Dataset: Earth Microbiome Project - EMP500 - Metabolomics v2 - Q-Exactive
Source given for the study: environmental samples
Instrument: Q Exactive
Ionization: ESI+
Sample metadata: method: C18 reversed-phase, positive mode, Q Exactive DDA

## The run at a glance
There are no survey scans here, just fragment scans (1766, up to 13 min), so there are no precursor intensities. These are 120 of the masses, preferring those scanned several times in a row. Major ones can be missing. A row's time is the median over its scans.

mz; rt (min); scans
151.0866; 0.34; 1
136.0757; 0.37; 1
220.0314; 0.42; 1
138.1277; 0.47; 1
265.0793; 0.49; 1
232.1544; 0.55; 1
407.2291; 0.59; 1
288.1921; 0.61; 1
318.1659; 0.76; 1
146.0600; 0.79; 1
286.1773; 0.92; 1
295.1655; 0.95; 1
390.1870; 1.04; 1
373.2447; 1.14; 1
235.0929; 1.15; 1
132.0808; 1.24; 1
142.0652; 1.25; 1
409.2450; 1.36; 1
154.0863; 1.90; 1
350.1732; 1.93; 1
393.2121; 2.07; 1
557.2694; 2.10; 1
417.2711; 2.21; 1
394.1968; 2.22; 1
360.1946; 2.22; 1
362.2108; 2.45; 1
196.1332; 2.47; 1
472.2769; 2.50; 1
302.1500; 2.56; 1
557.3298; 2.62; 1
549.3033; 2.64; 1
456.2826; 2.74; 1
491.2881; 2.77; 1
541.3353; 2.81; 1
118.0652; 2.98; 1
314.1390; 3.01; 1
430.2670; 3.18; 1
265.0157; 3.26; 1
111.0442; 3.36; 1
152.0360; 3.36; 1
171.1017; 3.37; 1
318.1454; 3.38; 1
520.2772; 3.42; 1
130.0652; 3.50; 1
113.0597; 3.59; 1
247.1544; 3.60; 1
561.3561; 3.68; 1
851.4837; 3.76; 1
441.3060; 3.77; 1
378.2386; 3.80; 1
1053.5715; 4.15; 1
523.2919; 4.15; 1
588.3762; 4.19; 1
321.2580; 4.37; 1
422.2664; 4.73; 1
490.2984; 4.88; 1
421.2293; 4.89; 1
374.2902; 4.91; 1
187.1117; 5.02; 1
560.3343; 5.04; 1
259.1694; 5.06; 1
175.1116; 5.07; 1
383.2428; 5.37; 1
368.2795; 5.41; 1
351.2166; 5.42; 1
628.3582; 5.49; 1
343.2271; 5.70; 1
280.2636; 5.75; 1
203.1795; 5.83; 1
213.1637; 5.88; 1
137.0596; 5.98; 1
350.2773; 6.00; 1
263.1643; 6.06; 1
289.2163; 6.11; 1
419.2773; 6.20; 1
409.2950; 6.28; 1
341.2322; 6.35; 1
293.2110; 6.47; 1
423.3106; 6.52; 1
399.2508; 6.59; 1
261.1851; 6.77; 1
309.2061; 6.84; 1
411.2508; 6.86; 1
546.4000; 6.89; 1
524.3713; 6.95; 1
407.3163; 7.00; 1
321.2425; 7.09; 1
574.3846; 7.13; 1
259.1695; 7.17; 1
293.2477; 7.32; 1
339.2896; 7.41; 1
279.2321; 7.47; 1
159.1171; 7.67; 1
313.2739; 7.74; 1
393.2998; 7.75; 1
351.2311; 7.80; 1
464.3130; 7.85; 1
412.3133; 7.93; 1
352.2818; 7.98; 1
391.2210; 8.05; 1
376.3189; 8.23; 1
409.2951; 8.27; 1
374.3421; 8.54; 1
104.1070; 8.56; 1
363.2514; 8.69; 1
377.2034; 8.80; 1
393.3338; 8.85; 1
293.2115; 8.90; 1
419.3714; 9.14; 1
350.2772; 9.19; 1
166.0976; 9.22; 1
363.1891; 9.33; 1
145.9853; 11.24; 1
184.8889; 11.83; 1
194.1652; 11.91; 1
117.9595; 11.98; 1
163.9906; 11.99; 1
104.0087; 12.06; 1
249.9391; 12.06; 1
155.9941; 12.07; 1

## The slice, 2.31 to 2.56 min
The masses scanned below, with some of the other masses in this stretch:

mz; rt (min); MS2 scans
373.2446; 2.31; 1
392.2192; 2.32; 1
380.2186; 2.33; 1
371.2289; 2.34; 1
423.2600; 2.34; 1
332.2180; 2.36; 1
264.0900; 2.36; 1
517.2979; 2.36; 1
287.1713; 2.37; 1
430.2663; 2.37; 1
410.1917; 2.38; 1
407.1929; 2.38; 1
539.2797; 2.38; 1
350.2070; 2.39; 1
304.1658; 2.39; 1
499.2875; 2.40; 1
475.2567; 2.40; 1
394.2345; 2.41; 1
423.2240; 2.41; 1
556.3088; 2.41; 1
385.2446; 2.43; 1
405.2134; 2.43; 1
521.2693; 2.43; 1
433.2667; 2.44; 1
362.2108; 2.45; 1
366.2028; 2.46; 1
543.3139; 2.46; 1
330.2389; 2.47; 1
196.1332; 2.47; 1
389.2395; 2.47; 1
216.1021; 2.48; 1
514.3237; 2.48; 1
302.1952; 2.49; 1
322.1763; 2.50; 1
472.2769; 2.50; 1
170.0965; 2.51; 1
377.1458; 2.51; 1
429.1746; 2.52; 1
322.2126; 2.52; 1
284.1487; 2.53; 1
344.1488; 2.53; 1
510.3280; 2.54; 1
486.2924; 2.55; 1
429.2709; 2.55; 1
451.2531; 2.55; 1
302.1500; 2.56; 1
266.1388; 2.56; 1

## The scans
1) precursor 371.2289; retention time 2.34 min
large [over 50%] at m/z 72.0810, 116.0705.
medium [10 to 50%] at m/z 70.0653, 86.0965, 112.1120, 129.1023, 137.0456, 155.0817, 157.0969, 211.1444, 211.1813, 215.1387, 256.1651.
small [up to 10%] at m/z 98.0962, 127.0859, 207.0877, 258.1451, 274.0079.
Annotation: Likely formula C17H30N4O5 ([M+H]+, ion C17H31N4O5+). Likely class: Polypeptides.
Fragment ions: 258.1451 = C11H20N3O4+; 256.1651 = C12H22N3O3+; 215.1387 = C10H19N2O3+; 211.1813 = C12H23N2O+; 211.1444 = C11H19N2O2+; 157.0969 = C7H13N2O2+; 155.0817 = C7H11N2O2+; 137.0456 = C5H5N4O+; 129.1023 = C6H13N2O+; 127.0859 = C6H11N2O+; 116.0705 = C5H10NO2+; 112.1120 = C7H14N+; 98.0962 = C6H12N+; 86.0965 = C5H12N+; 72.0810 = C4H10N+; 70.0653 = C4H8N+
Possible structures for C17H30N4O5 [M+H]+ (probability): CC(C)C(N)C(=O)NCC(=O)NC(C(=O)N1CCCC1C(=O)O)C(C)C (in silico), p=0.16; CC(C)C(NC(=O)CN)C(=O)NC(C(=O)N1CCCC1C(=O)O)C(C)C (in silico), p=0.04; other, p=0.80

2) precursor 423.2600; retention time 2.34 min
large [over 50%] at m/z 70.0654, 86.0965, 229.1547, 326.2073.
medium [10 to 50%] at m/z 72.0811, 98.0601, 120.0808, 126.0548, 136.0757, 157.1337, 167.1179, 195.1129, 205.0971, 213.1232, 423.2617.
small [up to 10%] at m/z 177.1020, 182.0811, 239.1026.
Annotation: Likely formula C21H34N4O5 ([M+H]+, ion C21H35N4O5+). Likely class: Polypeptides.
Fragment ions: 423.2617 = C21H35N4O5+ (precursor); 326.2073 = C16H28N3O4+ (loss of C5H7NO); 239.1026 = C11H15N2O4+; 229.1547 = C11H21N2O3+; 213.1232 = C10H17N2O3+; 205.0971 = C11H13N2O2+; 195.1129 = C10H15N2O2+; 182.0811 = C9H12NO3+; 177.1020 = C10H13N2O+; 167.1179 = C9H15N2O+; 157.1337 = C8H17N2O+; 136.0757 = C8H10NO+; 126.0548 = C6H8NO2+; 120.0808 = C8H10N+; 98.0601 = C5H8NO+; 86.0965 = C5H12N+; 72.0811 = C4H10N+; 70.0654 = C4H8N+
Possible structures for C21H34N4O5 [M+H]+ (probability): CC(C)CC(NC(=O)C1CCCN1C(=O)C1CCCN1C(=O)C1CCCN1)C(=O)O (in silico), p=0.09; CCC(C)C(NC(=O)C1CCCN1C(=O)C1CCCN1C(=O)C1CCCN1)C(=O)O (in silico), p=0.09; other, p=0.82

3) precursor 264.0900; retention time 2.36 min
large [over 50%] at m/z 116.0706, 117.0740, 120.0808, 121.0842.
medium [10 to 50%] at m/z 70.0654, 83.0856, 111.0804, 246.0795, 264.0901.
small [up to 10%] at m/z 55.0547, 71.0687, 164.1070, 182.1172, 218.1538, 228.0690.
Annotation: Mass differences fit H2O to 246.0795. By mass alone: 120.0808 C8H10N+, 116.0706 C5H10NO2+, 111.0804 C7H11O+, 83.0856 C6H11+, 70.0654 C4H8N+. Commonly read as 120.0808 (phenylalanine immonium), 70.0654 (proline immonium), though other structures fit.

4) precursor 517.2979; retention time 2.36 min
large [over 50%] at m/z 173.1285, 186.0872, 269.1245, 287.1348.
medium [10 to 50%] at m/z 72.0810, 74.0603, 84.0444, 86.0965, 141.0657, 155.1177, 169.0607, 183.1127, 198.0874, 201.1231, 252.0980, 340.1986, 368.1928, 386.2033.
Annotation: [M+H]+ of C22H40N6O8; a weak lead is CC(C)CC(NC(=O)C(NC(=O)C(NC(=O)C(CC(N)=O)NC(=O)C(C)N)C(C)O)C(C)C)C(=O)O or something close to it.
Fragment ions: 386.2033 = C16H28N5O6+; 368.1928 = C16H26N5O5+; 340.1986 = C15H26N5O4+; 287.1348 = C11H19N4O5+; 269.1245 = C11H17N4O4+; 252.0980 = C11H14N3O4+; 201.1231 = C9H17N2O3+; 198.0874 = C8H12N3O3+; 186.0872 = C7H12N3O3+; 183.1127 = C9H15N2O2+; 173.1285 = C8H17N2O2+; 169.0607 = C7H9N2O3+; 155.1177 = C8H15N2O+; 141.0657 = C6H9N2O2+; 86.0965 = C5H12N+; 84.0444 = C4H6NO+; 74.0603 = C3H8NO+; 72.0810 = C4H10N+
Possible structures for C22H40N6O8 [M+H]+ (probability): CC(C)CC(NC(=O)C(NC(=O)C(NC(=O)C(CC(N)=O)NC(=O)C(C)N)C(C)O)C(C)C)C(=O)O, p=0.11; other, p=0.89

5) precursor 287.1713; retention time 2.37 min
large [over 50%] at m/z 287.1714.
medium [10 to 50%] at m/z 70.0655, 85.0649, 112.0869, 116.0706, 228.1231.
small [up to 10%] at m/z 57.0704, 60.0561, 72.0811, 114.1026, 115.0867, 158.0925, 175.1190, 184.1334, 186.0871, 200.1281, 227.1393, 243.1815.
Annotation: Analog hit: Arg-C5:0 | CCCCC(=O)NC(CCCNC(=N)N)C(=O)O | [M+H]+ | delta +27.9949 | +CO. Ion C12H23N4O4+, neutral C12H22N4O4. The scaffold is a hypothesis.
Fragment ions: 287.1714 = C12H23N4O4+ (precursor); 228.1231 = C11H18NO4+ (loss of CH5N3); 227.1393 = C11H19N2O3+ (loss of CH4N2O); 200.1281 = C10H18NO3+ (loss of C2H5N3O); 186.0871 = C7H12N3O3+; 184.1334 = C10H18NO2+; 175.1190 = C6H15N4O2+; 158.0925 = C6H12N3O2+; 116.0706 = C5H10NO2+; 115.0867 = C5H11N2O+; 114.1026 = C5H12N3+; 112.0869 = C5H10N3+; 85.0649 = C5H9O+; 72.0811 = C4H10N+; 70.0655 = C4H8N+; 57.0704 = C4H9+

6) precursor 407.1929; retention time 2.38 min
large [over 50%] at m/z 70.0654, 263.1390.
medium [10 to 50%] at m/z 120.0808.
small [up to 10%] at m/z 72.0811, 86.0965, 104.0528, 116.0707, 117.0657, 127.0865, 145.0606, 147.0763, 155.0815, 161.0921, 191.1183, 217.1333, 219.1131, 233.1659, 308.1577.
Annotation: Likely formula C19H26N4O6 ([M+H]+, ion C19H27N4O6+). Likely class: Polypeptides.
Fragment ions: 263.1390 = C14H19N2O3+; 155.0815 = C7H11N2O2+; 147.0763 = C5H11N2O3+; 127.0865 = C6H11N2O+; 120.0808 = C8H10N+; 116.0707 = C5H10NO2+; 86.0965 = C5H12N+; 72.0811 = C4H10N+; 70.0654 = C4H8N+
Possible structures for C19H26N4O6 [M+H]+ (probability): NC(CO)C(=O)NCC(=O)N1CCCC1C(=O)NC(Cc1ccccc1)C(=O)O (in silico), p=0.15; other, p=0.85

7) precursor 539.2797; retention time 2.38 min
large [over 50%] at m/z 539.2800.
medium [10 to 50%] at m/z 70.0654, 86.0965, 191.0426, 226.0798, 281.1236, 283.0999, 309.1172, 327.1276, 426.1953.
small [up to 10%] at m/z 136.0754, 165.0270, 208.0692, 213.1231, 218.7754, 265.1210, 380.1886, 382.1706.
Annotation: Appears at about the same time as scan 4, and together they fit one molecule, C22H40N6O8, as [M+H]+ there and [M+Na]+ here. [M+Na]+ of C22H40N6O8; a weak lead is CC(C)CC(NC(=O)C(NC(=O)C(NC(=O)C(CC(N)=O)NC(=O)C(C)N)C(C)O)C(C)C)C(=O)O or something close to it. Likely class: Carboxylic acids and derivatives. Another ion of the same compound would help confirm this.
Fragment ions: 539.2800 = C22H40N6NaO8+ (precursor); 426.1953 = C16H29N5NaO7+; 382.1706 = C14H25N5NaO6+; 327.1276 = C11H20N4NaO6+; 309.1172 = C11H18N4NaO5+; 283.0999 = C6H15N6O7+; 265.1210 = C16H15N3O+•; 226.0798 = C7H13N3NaO4+; 213.1231 = C10H17N2O3+; 208.0692 = C7H11N3NaO3+; 191.0426 = C7H8N2NaO3+; 165.0270 = C5H6N2NaO3+; 136.0754 = C8H10NO+; 86.0965 = C5H12N+; 70.0654 = C4H8N+

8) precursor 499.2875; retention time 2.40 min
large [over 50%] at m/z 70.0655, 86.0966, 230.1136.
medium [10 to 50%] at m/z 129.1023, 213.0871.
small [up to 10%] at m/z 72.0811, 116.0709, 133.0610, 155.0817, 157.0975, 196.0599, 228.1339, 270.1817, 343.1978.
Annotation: Appears at about the same time as scan 4, and the two masses fit one molecule, C22H40N6O8, as [M+H]+ there and [M+H-H2O]+ here. The ion is then C22H39N6O7+.
Fragment ions: 343.1978 = C15H27N4O5+; 270.1817 = C13H24N3O3+; 230.1136 = C9H16N3O4+; 228.1339 = C10H18N3O3+; 213.0871 = C9H13N2O4+; 157.0975 = C7H13N2O2+; 133.0610 = C4H9N2O3+; 129.1023 = C6H13N2O+; 116.0709 = C5H10NO2+; 86.0966 = C5H12N+; 72.0811 = C4H10N+; 70.0655 = C4H8N+

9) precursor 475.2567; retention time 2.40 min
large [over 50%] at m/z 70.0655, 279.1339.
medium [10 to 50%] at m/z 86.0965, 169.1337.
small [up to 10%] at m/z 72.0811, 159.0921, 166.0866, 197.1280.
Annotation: By mass alone: 169.1337 C9H17N2O+, 159.0921 C10H11N2+, 86.0965 C5H12N+, 72.0811 C4H10N+, 70.0655 C4H8N+. Commonly read as 70.0655 (proline immonium), though other structures fit.

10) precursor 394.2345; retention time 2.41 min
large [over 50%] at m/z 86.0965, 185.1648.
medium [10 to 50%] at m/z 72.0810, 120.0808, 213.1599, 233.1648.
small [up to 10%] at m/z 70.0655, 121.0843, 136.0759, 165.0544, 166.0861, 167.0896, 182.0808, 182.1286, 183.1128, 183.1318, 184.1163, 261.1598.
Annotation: [M+H]+ of C20H31N3O5; a weak lead is Leu-Val-Tyr, CC(C)CC(N)C(=O)NC(C(=O)NC(Cc1ccc(O)cc1)C(=O)O)C(C)C or something close to it. Likely class: Polypeptides.
Fragment ions: 233.1648 = C14H21N2O+; 213.1599 = C11H21N2O2+; 185.1648 = C10H21N2O+; 182.1286 = C9H16N3O+; 182.0808 = C9H12NO3+; 166.0861 = C9H12NO2+; 136.0759 = C8H10NO+; 120.0808 = C8H10N+; 86.0965 = C5H12N+; 72.0810 = C4H10N+
Possible structures for C20H31N3O5 [M+H]+ (probability): Leu-Val-Tyr, CC(C)CC(N)C(=O)NC(C(=O)NC(Cc1ccc(O)cc1)C(=O)O)C(C)C, p=0.41; Ile-Val-Tyr, CCC(C)C(N)C(=O)NC(C(=O)NC(Cc1ccc(O)cc1)C(=O)O)C(C)C, p=0.12; other, p=0.47

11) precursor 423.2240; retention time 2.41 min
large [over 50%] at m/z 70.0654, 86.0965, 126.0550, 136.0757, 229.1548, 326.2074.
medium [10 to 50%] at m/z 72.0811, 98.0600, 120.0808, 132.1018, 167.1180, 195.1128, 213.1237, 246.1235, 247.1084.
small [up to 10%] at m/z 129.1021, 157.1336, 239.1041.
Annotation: Likely formula C20H30N4O6 ([M+H]+, ion C20H31N4O6+).
Fragment ions: 326.2074 = C16H28N3O4+ (loss of C4H3NO2); 247.1084 = C13H15N2O3+; 246.1235 = C13H16N3O2+; 229.1548 = C11H21N2O3+; 213.1237 = C10H17N2O3+; 195.1128 = C10H15N2O2+; 167.1180 = C9H15N2O+; 157.1336 = C8H17N2O+; 136.0757 = C8H10NO+; 132.1018 = C6H14NO2+; 129.1021 = C6H13N2O+; 126.0550 = C6H8NO2+; 120.0808 = C8H10N+; 98.0600 = C5H8NO+; 86.0965 = C5H12N+; 72.0811 = C4H10N+; 70.0654 = C4H8N+

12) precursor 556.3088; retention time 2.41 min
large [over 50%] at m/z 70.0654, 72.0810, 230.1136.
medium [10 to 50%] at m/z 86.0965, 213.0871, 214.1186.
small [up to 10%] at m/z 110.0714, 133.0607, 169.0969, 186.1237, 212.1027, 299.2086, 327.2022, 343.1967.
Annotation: Likely formula C24H41N7O8 ([M+H]+, ion C24H42N7O8+). Likely class: Polypeptides.
Fragment ions: 343.1967 = C15H27N4O5+; 299.2086 = C14H27N4O3+; 230.1136 = C9H16N3O4+; 214.1186 = C9H16N3O3+; 213.0871 = C9H13N2O4+; 186.1237 = C8H16N3O2+; 133.0607 = C4H9N2O3+; 86.0965 = C5H12N+; 72.0810 = C4H10N+; 70.0654 = C4H8N+

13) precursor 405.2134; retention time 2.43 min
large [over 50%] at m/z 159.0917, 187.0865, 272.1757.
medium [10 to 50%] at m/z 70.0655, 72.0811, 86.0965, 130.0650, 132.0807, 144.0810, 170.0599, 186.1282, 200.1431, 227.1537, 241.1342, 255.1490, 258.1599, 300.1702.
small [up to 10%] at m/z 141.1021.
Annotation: [M+H]+ of C20H28N4O5; a weak lead is CCC(C)C(NC(=O)C(N)Cc1c[nH]c2ccccc12)C(=O)NC(CO)C(=O)O or something close to it.
Fragment ions: 300.1702 = C17H22N3O2+; 272.1757 = C16H22N3O+; 258.1599 = C15H20N3O+; 255.1490 = C16H19N2O+; 241.1342 = C15H17N2O+; 227.1537 = C15H19N2+; 200.1431 = C14H18N+; 187.0865 = C11H11N2O+; 186.1282 = C13H16N+; 170.0599 = C11H8NO+; 159.0917 = C10H11N2+; 144.0810 = C10H10N+; 141.1021 = C7H13N2O+; 132.0807 = C9H10N+; 130.0650 = C9H8N+; 86.0965 = C5H12N+; 72.0811 = C4H10N+; 70.0655 = C4H8N+
Possible structures for C20H28N4O5 [M+H]+ (probability): CCC(C)C(NC(=O)C(N)Cc1c[nH]c2ccccc12)C(=O)NC(CO)C(=O)O, p=0.14; CC(C)CC(NC(=O)C(N)Cc1c[nH]c2ccccc12)C(=O)NC(CO)C(=O)O, p=0.05; other, p=0.81

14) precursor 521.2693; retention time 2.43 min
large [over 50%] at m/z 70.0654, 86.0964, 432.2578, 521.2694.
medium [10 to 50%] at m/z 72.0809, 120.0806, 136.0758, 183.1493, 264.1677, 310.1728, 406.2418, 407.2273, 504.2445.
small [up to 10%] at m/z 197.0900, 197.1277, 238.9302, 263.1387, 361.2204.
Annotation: Likely formula C22H38N6O7 ([M+Na]+, ion C22H38N6NaO7+). Another ion of the same compound would help confirm this.
Fragment ions: 521.2694 = C22H38N6NaO7+ (precursor); 504.2445 = C22H35N5NaO7+ (loss of NH3); 432.2578 = C20H35N5NaO4+ (loss of C2H3NO3); 407.2273 = C18H32N4NaO5+; 406.2418 = C18H33N5NaO4+; 264.1677 = C12H23N3NaO2+; 263.1387 = C14H19N2O3+; 197.1277 = C10H17N2O2+; 197.0900 = C7H14N2NaO3+; 183.1493 = C10H19N2O+; 136.0758 = C8H10NO+; 120.0806 = C8H10N+; 86.0964 = C5H12N+; 72.0809 = C4H10N+; 70.0654 = C4H8N+

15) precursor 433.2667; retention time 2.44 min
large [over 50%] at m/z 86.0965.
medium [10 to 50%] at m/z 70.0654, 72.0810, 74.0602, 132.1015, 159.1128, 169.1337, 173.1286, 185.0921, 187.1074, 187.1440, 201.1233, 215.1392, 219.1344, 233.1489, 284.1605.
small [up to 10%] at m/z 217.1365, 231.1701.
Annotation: Best ion formula, uncertain: C19H37N4O7+.
Fragment ions: 284.1605 = C13H22N3O4+; 233.1489 = C10H21N2O4+; 231.1701 = C11H23N2O3+; 219.1344 = C9H19N2O4+; 215.1392 = C10H19N2O3+; 201.1233 = C9H17N2O3+; 187.1440 = C9H19N2O2+; 187.1074 = C8H15N2O3+; 185.0921 = C8H13N2O3+; 173.1286 = C8H17N2O2+; 169.1337 = C9H17N2O+; 159.1128 = C7H15N2O2+; 132.1015 = C6H14NO2+; 86.0965 = C5H12N+; 74.0602 = C3H8NO+; 72.0810 = C4H10N+; 70.0654 = C4H8N+

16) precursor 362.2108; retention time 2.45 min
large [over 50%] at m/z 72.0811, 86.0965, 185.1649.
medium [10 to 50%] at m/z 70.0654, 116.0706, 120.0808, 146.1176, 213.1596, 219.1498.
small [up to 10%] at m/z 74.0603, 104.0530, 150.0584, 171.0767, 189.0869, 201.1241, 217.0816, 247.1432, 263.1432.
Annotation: Likely formula C16H31N3O4S ([M+H]+, ion C16H32N3O4S+). This scan alone may not settle the call.
Fragment ions: 263.1432 = C11H23N2O3S+ (loss of C5H9NO); 219.1498 = C13H19N2O+; 213.1596 = C11H21N2O2+; 189.0869 = C7H13N2O4+; 185.1649 = C10H21N2O+; 150.0584 = C5H12NO2S+; 146.1176 = C7H16NO2+; 120.0808 = C8H10N+; 116.0706 = C5H10NO2+; 86.0965 = C5H12N+; 74.0603 = C3H8NO+; 72.0811 = C4H10N+; 70.0654 = C4H8N+

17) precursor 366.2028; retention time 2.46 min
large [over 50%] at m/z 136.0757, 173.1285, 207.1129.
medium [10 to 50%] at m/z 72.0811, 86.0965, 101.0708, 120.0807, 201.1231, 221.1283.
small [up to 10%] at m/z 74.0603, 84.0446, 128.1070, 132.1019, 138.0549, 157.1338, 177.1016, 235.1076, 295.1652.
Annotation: [M+H]+ of C18H27N3O5; a weak lead is Thr-Val-Phe, CC(C)C(NC(=O)C(N)C(C)O)C(=O)NC(Cc1ccccc1)C(=O)O or something close to it. Likely class: Polypeptides.
Fragment ions: 295.1652 = C15H23N2O4+ (loss of C3H5NO); 235.1076 = C12H15N2O3+; 221.1283 = C12H17N2O2+; 207.1129 = C11H15N2O2+; 201.1231 = C9H17N2O3+; 177.1016 = C10H13N2O+; 173.1285 = C8H17N2O2+; 157.1338 = C8H17N2O+; 138.0549 = C7H8NO2+; 136.0757 = C8H10NO+; 132.1019 = C6H14NO2+; 128.1070 = C7H14NO+; 120.0807 = C8H10N+; 101.0708 = C4H9N2O+; 86.0965 = C5H12N+; 74.0603 = C3H8NO+; 72.0811 = C4H10N+

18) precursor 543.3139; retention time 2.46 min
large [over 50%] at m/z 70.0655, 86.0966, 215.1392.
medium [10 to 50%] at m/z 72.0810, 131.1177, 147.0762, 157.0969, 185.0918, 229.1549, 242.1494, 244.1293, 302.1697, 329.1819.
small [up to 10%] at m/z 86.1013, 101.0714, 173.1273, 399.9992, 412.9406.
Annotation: Best ion formula, uncertain: C24H43N6O8+.
Fragment ions: 329.1819 = C14H25N4O5+; 302.1697 = C11H22N6O4+•; 244.1293 = C10H18N3O4+; 242.1494 = C11H20N3O3+; 229.1549 = C11H21N2O3+; 215.1392 = C10H19N2O3+; 185.0918 = C8H13N2O3+; 157.0969 = C7H13N2O2+; 147.0762 = C5H11N2O3+; 131.1177 = C6H15N2O+; 101.0714 = C4H9N2O+; 86.0966 = C5H12N+; 72.0810 = C4H10N+; 70.0655 = C4H8N+
Possible structures for C24H42N6O8 [M+H]+ (probability): CC(C)C(N)C(=O)NC(C(=O)NC(C(=O)N1CCCC1C(=O)NC(CCC(N)=O)C(=O)O)C(C)C)C(C)O, p=0.06; CC(C)CC(NC(=O)C1CCCN1C(=O)C(N)CCC(N)=O)C(=O)NC(CO)C(=O)NC(C(=O)O)C(C)C, p=0.04; other, p=0.90

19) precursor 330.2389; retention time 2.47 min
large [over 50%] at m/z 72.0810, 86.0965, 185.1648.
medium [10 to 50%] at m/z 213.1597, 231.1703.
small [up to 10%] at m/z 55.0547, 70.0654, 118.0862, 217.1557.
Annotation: Likely formula C16H31N3O4 ([M+H]+, ion C16H32N3O4+). Likely class: Polypeptides.
Fragment ions: 231.1703 = C11H23N2O3+ (loss of C5H9NO); 213.1597 = C11H21N2O2+; 185.1648 = C10H21N2O+; 86.0965 = C5H12N+; 72.0810 = C4H10N+
Possible structures for C16H31N3O4 [M+H]+ (probability): Leu-Val-Val, CC(C)CC(N)C(=O)NC(C(=O)NC(C(=O)O)C(C)C)C(C)C, p=0.11; Ile-Val-Val, CCC(C)C(N)C(=O)NC(C(=O)NC(C(=O)O)C(C)C)C(C)C, p=0.05; Val-Ile-Val, CCC(C)C(NC(=O)C(N)C(C)C)C(=O)NC(C(=O)O)C(C)C, p=0.05; Val-Leu-Val, CC(C)CC(NC(=O)C(N)C(C)C)C(=O)NC(C(=O)O)C(C)C, p=0.03; other, p=0.76

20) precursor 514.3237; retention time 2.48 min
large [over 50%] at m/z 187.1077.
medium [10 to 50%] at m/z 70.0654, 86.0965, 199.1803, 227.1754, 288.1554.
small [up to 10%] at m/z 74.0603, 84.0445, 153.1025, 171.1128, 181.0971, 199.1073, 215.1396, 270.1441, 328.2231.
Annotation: Likely formula C24H43N5O7 ([M+H]+, ion C24H44N5O7+). Likely class: Polypeptides.
Fragment ions: 328.2231 = C16H30N3O4+; 288.1554 = C12H22N3O5+; 227.1754 = C12H23N2O2+; 199.1803 = C11H23N2O+; 199.1073 = C9H15N2O3+; 187.1077 = C8H15N2O3+; 181.0971 = C9H13N2O2+; 171.1128 = C8H15N2O2+; 153.1025 = C8H13N2O+; 86.0965 = C5H12N+; 70.0654 = C4H8N+

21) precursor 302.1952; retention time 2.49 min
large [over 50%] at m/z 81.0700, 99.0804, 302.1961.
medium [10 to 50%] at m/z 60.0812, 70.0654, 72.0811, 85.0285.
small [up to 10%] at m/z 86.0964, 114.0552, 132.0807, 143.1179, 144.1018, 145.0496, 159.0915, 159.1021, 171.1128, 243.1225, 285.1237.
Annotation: Likely formula C15H27NO5 ([M+H]+, ion C15H28NO5+).
Fragment ions: 302.1961 = C15H28NO5+ (precursor); 243.1225 = C12H19O5+ (loss of C3H9N); 144.1018 = C7H14NO2+; 99.0804 = C6H11O+; 86.0964 = C5H12N+; 85.0285 = C4H5O2+; 81.0700 = C6H9+; 72.0811 = C4H10N+; 70.0654 = C4H8N+; 60.0812 = C3H10N+

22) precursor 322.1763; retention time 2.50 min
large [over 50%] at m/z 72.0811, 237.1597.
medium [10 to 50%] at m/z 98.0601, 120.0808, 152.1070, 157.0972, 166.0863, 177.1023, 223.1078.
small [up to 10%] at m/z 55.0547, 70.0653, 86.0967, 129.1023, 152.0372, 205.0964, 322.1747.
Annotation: Likely Val-Gly-Phe, CC(C)C(N)C(=O)NCC(=O)NC(Cc1ccccc1)C(=O)O or a close isomer (C16H23N3O4, [M+H]+). Likely class: Polypeptides.
Fragment ions: 322.1747 = C16H24N3O4+ (precursor); 237.1597 = C13H21N2O2+ (loss of C3H3NO2); 223.1078 = C11H15N2O3+ (loss of C5H9NO); 177.1023 = C10H13N2O+; 166.0863 = C9H12NO2+; 157.0972 = C7H13N2O2+; 152.1070 = C9H14NO+; 129.1023 = C6H13N2O+; 120.0808 = C8H10N+; 98.0601 = C5H8NO+; 72.0811 = C4H10N+; 55.0547 = C4H7+

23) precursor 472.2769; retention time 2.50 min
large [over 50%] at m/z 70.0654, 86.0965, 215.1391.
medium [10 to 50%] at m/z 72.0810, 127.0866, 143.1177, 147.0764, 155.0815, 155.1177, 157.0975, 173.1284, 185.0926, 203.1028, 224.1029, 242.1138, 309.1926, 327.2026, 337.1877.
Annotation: By mass alone: 173.1284 C8H17N2O2+, 157.0975 C7H13N2O2+, 155.1177 C8H15N2O+, 155.0815 C7H11N2O2+, 147.0764 C5H11N2O3+, 143.1177 C7H15N2O+, 127.0866 C6H11N2O+, 86.0965 C5H12N+, 72.0810 C4H10N+, 70.0654 C4H8N+. Commonly read as 86.0965 (leucine or isoleucine immonium), 70.0654 (proline immonium), though other structures fit. Ranked ion formulas (unconfirmed): C21H38N5O7+ 0.22.

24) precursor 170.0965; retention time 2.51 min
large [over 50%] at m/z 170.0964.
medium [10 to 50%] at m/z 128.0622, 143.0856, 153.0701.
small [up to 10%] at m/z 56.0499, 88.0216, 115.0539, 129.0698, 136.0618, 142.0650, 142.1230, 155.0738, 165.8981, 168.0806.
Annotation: The ion is C12H12N+.
Fragment ions: 170.0964 = C12H12N+ (precursor); 153.0701 = C12H9+ (loss of NH3); 143.0856 = C11H11+ (loss of HCN); 142.0650 = C10H8N+ (loss of C2H4); 129.0698 = C10H9+ (loss of C2H3N); 128.0622 = C10H8+•; 115.0539 = C9H7+ (loss of C3H5N); 56.0499 = C3H6N+

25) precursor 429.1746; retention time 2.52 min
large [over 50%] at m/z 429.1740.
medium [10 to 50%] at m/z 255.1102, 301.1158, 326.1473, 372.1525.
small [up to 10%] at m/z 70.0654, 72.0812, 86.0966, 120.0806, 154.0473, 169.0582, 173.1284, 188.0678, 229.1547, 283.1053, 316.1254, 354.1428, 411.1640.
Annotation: Likely formula C19H26N4O6 ([M+Na]+, ion C19H26N4NaO6+).
Fragment ions: 429.1740 = C19H26N4NaO6+ (precursor); 411.1640 = C19H24N4NaO5+ (loss of H2O); 372.1525 = C17H23N3NaO5+ (loss of C2H3NO); 354.1428 = C17H21N3NaO4+ (loss of C2H5NO2); 326.1473 = C16H21N3NaO3+; 301.1158 = C14H18N2NaO4+; 283.1053 = C14H16N2NaO3+; 255.1102 = C13H16N2NaO2+; 229.1547 = C11H21N2O3+; 188.0678 = C9H11NNaO2+; 173.1284 = C8H17N2O2+; 169.0582 = C5H10N2NaO3+; 154.0473 = C5H9NNaO3+; 120.0806 = C8H10N+; 86.0966 = C5H12N+; 72.0812 = C4H10N+; 70.0654 = C4H8N+
Possible structures for C19H26N4O6 [M+Na]+ (probability): CC(=O)NC(C)C(=O)NC(Cc1ccccc1)C(=O)NC(C)C(=O)NCC(=O)O (in silico), p=0.16; other, p=0.84

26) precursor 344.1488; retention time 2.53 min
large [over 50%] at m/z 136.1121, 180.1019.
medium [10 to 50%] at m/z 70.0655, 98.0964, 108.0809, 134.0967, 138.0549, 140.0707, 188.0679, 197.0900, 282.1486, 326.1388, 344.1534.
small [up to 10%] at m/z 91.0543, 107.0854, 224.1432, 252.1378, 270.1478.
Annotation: Best ion formula, uncertain: C19H22NO5+. This scan alone may not settle the call.
Fragment ions: 326.1388 = C19H20NO4+ (loss of H2O); 282.1486 = C18H20NO2+ (loss of CH2O3); 252.1378 = C17H18NO+ (loss of C2H4O4); 224.1432 = C16H18N+; 180.1019 = C10H14NO2+; 140.0707 = C7H10NO2+; 138.0549 = C7H8NO2+; 136.1121 = C9H14N+; 134.0967 = C9H12N+; 108.0809 = C7H10N+; 107.0854 = C8H11+; 98.0964 = C6H12N+; 91.0543 = C7H7+; 70.0655 = C4H8N+

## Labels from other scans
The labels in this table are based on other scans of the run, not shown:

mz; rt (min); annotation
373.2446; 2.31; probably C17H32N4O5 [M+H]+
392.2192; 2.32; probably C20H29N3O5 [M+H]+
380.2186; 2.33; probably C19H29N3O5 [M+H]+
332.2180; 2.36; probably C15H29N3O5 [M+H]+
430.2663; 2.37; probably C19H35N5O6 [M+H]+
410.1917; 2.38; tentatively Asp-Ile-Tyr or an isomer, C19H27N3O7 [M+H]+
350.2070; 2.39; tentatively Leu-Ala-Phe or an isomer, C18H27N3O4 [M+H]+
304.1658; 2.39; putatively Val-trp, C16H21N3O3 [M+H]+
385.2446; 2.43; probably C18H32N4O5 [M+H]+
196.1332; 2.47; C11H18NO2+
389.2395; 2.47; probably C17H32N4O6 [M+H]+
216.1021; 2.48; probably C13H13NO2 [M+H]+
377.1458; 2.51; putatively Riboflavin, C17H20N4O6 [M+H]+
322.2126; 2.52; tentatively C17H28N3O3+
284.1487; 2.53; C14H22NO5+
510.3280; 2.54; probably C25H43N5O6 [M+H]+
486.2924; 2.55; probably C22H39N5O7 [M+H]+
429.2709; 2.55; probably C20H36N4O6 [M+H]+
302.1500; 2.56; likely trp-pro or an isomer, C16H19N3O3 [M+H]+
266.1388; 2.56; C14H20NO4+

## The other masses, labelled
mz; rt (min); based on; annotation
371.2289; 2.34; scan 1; probably C17H30N4O5 [M+H]+
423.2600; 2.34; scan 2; probably C21H34N4O5 [M+H]+
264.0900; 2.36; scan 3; unassigned
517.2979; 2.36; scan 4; tentatively CC(C)CC(NC(=O)C(NC(=O)C(NC(=O)C(CC(N)=O)NC(=O)C(C)N)C(C)O)C(C)C)C(=O)O or an isomer, C22H40N6O8 [M+H]+
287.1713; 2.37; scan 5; probably C12H22N4O4 [M+H]+
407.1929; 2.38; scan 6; probably C19H26N4O6 [M+H]+
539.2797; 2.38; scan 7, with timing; probably [M+Na]+ of the molecule that gives 517.2979 (C22H40N6O8)
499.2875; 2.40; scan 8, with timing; probably [M+H-H2O]+ of the molecule that gives 517.2979 (C22H40N6O8)
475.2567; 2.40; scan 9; unassigned
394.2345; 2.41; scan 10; tentatively Leu-Val-Tyr or an isomer, C20H31N3O5 [M+H]+
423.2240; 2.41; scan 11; probably C20H30N4O6 [M+H]+
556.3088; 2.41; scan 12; probably C24H41N7O8 [M+H]+
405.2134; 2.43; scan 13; tentatively CCC(C)C(NC(=O)C(N)Cc1c[nH]c2ccccc12)C(=O)NC(CO)C(=O)O or an isomer, C20H28N4O5 [M+H]+
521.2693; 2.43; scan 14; probably C22H38N6O7 [M+Na]+
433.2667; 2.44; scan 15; tentatively C19H37N4O7+
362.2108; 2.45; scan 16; probably C16H31N3O4S [M+H]+
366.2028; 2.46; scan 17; tentatively Thr-Val-Phe or an isomer, C18H27N3O5 [M+H]+
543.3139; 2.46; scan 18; tentatively C24H43N6O8+
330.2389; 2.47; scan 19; probably C16H31N3O4 [M+H]+
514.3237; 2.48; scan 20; probably C24H43N5O7 [M+H]+
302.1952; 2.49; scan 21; probably C15H27NO5 [M+H]+
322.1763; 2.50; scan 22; likely Val-Gly-Phe or an isomer, C16H23N3O4 [M+H]+
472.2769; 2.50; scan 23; unassigned
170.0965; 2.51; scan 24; C12H12N+
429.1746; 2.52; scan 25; probably C19H26N4O6 [M+Na]+
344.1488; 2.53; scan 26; tentatively C19H22NO5+
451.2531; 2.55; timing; probably [M+Na]+ of the molecule that gives 429.2709 (C20H36N4O6)

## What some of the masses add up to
- At 2.36 min, 3 masses probably come from one molecule, tentatively CC(C)CC(NC(=O)C(NC(=O)C(NC(=O)C(CC(N)=O)NC(=O)C(C)N)C(C)O)C(C)C)C(=O)O or an isomer (C22H40N6O8): 517.2979 [M+H]+, 539.2797 [M+Na]+ and 499.2875 [M+H-H2O]+.
- At 2.55 min, 2 masses probably come from one molecule, C20H36N4O6: 429.2709 [M+H]+ and 451.2531 [M+Na]+.